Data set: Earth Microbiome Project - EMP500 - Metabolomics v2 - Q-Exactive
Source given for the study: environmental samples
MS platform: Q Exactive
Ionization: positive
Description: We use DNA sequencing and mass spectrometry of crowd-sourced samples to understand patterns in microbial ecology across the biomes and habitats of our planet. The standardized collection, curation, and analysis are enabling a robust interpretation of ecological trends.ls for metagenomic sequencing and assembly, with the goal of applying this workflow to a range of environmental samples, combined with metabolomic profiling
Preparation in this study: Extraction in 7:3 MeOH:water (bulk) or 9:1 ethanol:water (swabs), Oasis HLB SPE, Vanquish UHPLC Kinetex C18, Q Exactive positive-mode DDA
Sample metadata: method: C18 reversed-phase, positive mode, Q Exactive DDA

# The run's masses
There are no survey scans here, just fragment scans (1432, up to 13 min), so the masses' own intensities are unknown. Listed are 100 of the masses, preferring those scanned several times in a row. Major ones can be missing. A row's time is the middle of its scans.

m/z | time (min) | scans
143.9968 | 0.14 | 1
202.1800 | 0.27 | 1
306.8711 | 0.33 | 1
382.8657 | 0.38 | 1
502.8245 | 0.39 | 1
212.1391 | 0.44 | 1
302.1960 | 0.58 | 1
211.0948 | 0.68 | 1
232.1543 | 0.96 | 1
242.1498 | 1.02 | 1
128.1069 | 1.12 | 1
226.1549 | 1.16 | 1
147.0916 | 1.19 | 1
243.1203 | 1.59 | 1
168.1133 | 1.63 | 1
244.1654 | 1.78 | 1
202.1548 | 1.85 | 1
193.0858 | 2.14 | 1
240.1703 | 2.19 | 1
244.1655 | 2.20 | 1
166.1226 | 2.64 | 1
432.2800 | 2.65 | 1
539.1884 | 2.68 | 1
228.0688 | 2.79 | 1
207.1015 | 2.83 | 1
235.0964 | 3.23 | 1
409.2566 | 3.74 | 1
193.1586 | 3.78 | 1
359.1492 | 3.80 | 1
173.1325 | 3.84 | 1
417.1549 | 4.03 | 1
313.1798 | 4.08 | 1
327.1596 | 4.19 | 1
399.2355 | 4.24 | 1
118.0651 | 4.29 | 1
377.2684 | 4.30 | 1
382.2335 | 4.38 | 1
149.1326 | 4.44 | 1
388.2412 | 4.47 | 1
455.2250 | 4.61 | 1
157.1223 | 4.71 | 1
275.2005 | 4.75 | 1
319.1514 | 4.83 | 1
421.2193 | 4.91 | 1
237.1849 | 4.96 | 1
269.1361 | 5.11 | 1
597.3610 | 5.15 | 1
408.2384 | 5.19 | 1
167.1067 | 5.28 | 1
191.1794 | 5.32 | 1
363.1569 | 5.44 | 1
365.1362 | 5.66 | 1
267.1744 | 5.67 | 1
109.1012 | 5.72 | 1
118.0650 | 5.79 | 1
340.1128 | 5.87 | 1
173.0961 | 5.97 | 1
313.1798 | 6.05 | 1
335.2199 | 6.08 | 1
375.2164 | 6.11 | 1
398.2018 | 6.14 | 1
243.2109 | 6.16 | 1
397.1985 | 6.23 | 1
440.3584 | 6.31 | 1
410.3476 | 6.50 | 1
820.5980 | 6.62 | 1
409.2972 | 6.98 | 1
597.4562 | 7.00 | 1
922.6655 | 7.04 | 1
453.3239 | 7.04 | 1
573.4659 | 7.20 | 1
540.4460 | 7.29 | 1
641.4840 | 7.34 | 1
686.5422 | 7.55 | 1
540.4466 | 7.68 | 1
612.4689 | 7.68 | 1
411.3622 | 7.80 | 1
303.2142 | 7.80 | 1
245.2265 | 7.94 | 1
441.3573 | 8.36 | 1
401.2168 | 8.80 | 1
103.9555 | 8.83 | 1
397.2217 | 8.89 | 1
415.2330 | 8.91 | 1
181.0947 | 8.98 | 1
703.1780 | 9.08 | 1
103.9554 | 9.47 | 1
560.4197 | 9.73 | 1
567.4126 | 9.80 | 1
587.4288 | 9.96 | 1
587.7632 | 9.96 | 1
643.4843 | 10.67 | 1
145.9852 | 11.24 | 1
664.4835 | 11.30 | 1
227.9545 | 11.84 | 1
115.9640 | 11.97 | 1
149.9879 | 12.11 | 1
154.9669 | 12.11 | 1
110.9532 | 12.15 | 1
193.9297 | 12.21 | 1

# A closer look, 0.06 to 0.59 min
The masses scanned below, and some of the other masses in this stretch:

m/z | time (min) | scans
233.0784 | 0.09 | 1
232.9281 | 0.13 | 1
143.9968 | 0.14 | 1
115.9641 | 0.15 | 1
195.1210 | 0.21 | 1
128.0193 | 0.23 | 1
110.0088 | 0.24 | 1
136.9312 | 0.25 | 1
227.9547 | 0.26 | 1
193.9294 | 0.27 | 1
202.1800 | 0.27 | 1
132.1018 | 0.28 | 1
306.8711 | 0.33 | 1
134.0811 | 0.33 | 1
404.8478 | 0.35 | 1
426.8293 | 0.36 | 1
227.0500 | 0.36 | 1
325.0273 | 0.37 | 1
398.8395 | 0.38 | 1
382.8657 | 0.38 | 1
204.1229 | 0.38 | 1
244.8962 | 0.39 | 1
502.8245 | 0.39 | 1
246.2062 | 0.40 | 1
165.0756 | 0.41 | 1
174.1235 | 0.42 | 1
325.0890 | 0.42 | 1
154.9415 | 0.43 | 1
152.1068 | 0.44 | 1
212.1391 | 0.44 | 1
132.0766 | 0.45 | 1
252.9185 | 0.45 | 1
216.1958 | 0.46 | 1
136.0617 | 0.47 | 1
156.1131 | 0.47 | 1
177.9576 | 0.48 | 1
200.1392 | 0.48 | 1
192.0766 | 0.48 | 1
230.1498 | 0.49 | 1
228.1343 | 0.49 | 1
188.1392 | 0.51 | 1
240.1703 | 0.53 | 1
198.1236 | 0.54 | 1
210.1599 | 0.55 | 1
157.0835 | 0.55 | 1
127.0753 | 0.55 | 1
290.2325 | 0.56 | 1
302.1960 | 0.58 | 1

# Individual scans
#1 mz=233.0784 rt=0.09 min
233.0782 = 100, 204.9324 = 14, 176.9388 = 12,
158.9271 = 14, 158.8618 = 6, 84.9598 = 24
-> Likely inorganic or metal-containing ion.

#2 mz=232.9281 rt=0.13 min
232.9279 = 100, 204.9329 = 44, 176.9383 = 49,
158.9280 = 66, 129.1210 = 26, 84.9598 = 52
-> Likely inorganic or metal-containing ion. A better scan would help confirm this.

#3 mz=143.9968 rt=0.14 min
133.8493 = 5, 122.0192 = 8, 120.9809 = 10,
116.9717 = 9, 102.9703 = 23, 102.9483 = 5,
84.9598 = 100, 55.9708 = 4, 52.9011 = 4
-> Likely inorganic or metal-containing ion.

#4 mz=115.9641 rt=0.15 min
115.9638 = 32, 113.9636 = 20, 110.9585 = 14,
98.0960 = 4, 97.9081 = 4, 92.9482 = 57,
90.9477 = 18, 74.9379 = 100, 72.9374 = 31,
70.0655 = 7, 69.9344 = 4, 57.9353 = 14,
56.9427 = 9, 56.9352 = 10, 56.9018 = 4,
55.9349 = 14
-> Likely inorganic or metal-containing ion.

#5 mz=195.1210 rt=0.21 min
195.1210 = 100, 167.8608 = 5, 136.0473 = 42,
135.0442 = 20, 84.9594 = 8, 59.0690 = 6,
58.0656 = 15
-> Best ion formula, uncertain: C11H16NO2+. What was isolated is the M+1 isotope of that ion.

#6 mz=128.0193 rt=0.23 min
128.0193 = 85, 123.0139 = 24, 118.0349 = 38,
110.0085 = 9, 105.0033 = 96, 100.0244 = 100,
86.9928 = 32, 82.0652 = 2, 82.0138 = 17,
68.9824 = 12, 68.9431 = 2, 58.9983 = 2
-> Reads as magnesium adduct ion (MgC3H6NO3+).

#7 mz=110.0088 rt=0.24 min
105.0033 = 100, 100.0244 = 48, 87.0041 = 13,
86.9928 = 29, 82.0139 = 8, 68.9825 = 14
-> Reads as magnesium adduct ion (MgC3H4NO2+).

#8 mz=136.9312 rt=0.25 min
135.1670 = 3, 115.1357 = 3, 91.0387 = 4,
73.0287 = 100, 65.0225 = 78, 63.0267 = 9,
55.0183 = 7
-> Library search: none. No formula scored well.

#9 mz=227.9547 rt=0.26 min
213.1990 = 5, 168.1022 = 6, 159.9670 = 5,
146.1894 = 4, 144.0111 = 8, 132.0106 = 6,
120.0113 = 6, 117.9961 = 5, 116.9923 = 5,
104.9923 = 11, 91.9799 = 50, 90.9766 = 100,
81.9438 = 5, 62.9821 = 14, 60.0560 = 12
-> Likely inorganic or metal-containing ion. A better scan would help confirm this.

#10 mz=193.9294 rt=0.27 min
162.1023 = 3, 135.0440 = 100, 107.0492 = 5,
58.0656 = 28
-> Likely inorganic or metal-containing ion. A better scan would help confirm this.

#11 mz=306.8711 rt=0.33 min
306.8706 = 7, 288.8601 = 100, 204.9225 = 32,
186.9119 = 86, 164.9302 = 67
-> Likely inorganic or metal-containing ion.

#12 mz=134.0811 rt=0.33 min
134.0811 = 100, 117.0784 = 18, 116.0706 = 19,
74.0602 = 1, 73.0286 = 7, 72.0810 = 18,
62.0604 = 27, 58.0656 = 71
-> Ion formula C5H12NO3+; adduct and structure open.
Assigned peaks:
- 58.0656: C3H8N+
- 62.0604: C2H8NO+
- 72.0810: C4H10N+
- 73.0286: C3H5O2+
- 116.0706: C5H10NO2+
- 134.0811: precursor

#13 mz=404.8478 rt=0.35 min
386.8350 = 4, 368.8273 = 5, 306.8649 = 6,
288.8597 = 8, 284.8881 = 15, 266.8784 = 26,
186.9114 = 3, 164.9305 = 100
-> Likely inorganic or metal-containing ion.

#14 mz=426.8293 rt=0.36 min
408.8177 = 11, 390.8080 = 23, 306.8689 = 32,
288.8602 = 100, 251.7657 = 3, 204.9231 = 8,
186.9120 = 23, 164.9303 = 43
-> Likely inorganic or metal-containing ion.

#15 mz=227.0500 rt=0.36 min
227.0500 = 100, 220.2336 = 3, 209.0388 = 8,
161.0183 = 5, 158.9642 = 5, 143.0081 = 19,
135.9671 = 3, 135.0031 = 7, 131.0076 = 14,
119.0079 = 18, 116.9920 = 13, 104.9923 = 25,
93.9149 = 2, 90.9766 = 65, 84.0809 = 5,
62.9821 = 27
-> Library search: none. No formula scored well. Neutral losses: H2O to 209.0388. Small ions: 84.0809 C5H10N+.

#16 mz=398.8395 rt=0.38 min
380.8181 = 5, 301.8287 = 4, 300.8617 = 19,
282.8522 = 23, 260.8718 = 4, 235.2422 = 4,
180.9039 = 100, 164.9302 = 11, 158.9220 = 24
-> Likely inorganic or metal-containing ion.

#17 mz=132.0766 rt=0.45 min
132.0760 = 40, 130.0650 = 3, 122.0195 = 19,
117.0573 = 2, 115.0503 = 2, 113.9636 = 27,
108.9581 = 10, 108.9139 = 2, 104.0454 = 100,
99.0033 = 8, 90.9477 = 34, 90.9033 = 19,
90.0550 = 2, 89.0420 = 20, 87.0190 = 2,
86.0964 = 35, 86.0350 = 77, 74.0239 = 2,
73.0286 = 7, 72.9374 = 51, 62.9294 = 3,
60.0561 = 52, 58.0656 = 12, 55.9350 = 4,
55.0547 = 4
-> C4H10N3O2+; most likely C4H9N3O2 as [M+H]+. No structure assigned. Class: Carboxylic acids and derivatives.
Assigned peaks:
- 58.0656: C3H8N+
- 73.0286: C3H5O2+
- 132.0760: precursor
Ranked candidates for C4H9N3O2 [M+H]+:
- CCOC(=O)NN=NC (in silico), p=0.07
- ethyl N-(diaminomethylidene)carbamate, CCOC(=O)N=C(N)N, p=0.04
- CCOC(=O)NC=NN (in silico), p=0.03
- something else, p=0.86

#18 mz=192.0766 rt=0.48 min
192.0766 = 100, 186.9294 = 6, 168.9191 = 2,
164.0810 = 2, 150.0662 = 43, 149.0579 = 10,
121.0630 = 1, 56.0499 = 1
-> Ion formula C9H10N3O2+; adduct and structure open.
Assigned peaks:
- 149.0579: C7H7N3O+•
- 150.0662: C7H8N3O+
- 192.0766: precursor

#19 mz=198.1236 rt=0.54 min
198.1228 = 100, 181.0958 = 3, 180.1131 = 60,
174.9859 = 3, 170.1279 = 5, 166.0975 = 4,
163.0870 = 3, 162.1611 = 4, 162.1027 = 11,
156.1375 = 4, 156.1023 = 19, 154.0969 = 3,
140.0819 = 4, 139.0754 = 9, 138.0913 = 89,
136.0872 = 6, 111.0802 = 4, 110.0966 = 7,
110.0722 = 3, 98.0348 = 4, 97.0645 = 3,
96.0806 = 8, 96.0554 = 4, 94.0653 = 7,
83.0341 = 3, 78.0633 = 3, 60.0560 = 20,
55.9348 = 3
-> Ion formula C9H16N3O2+; adduct and structure open.
Assigned peaks:
- 94.0653: C6H8N+
- 96.0554: C4H6N3+
- 96.0806: C6H10N+
- 98.0348: C3H4N3O+
- 110.0966: C7H12N+
- 136.0872: C7H10N3+
- 138.0913: C8H12NO+
- 139.0754: C8H11O2+
- 140.0819: C6H10N3O+
- 156.1023: C8H14NO2+
- 162.1027: C9H12N3+
- 166.0975: C8H12N3O+
- 170.1279: C8H16N3O+
- 180.1131: C9H14N3O+
- 198.1228: precursor

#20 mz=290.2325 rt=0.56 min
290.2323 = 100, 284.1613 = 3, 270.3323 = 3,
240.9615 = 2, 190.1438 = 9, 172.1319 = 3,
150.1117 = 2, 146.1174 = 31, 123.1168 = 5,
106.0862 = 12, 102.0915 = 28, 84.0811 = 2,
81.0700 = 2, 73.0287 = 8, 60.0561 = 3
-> Ion formula C15H32NO4+; adduct and structure open.
Assigned peaks:
- 73.0287: C3H5O2+
- 81.0700: C6H9+
- 84.0811: C5H10N+
- 102.0915: C5H12NO+
- 106.0862: C4H12NO2+
- 123.1168: C9H15+
- 146.1174: C7H16NO2+
- 150.1117: C6H16NO3+
- 190.1438: C9H20NO3+
- 290.2323: precursor

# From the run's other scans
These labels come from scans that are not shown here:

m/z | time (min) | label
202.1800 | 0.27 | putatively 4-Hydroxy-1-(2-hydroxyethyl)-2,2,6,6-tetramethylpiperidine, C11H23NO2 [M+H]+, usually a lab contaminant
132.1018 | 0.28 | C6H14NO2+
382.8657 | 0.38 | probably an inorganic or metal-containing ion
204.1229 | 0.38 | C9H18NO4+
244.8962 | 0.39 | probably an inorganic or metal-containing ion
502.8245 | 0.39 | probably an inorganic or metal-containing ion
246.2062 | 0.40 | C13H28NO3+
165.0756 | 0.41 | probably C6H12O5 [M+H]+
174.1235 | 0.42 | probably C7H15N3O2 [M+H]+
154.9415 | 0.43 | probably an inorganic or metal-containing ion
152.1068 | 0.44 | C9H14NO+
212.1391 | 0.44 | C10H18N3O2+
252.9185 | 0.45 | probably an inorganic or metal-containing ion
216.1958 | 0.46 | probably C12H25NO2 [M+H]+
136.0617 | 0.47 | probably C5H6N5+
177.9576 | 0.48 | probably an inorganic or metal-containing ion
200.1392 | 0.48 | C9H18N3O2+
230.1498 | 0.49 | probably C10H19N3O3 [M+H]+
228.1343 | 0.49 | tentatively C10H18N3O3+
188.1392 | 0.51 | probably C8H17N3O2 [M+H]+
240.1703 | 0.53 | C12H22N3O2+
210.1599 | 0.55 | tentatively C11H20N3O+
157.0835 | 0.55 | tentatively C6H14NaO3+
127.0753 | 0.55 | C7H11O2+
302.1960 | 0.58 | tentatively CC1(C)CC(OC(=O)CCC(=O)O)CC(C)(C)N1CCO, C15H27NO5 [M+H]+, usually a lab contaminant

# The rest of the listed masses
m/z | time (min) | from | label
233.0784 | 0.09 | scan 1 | probably an inorganic or metal-containing ion
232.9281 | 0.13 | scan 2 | probably an inorganic or metal-containing ion
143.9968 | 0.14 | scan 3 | probably an inorganic or metal-containing ion
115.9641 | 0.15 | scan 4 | probably an inorganic or metal-containing ion
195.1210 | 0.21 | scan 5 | perhaps an isotope peak of C11H16NO2+
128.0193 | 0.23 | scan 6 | probably a magnesium adduct ion
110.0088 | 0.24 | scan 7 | probably a magnesium adduct ion
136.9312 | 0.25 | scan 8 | not assigned
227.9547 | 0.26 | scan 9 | probably an inorganic or metal-containing ion
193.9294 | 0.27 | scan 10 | probably an inorganic or metal-containing ion
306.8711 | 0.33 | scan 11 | probably an inorganic or metal-containing ion
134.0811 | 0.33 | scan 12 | C5H12NO3+
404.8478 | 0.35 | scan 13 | probably an inorganic or metal-containing ion
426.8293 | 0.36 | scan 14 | probably an inorganic or metal-containing ion
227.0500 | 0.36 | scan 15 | not assigned
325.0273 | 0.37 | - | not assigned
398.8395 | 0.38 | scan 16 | probably an inorganic or metal-containing ion
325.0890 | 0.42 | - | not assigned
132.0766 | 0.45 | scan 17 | probably C4H9N3O2 [M+H]+
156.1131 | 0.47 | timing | probably [M+H-H2O]+ of the molecule that gives 174.1235 (C7H15N3O2)
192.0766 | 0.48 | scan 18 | C9H10N3O2+
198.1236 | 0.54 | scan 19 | C9H16N3O2+
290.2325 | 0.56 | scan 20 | C15H32NO4+

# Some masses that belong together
- At 0.42 min, 2 masses probably come from one molecule, C7H15N3O2: 174.1235 [M+H]+ and 156.1131 [M+H-H2O]+.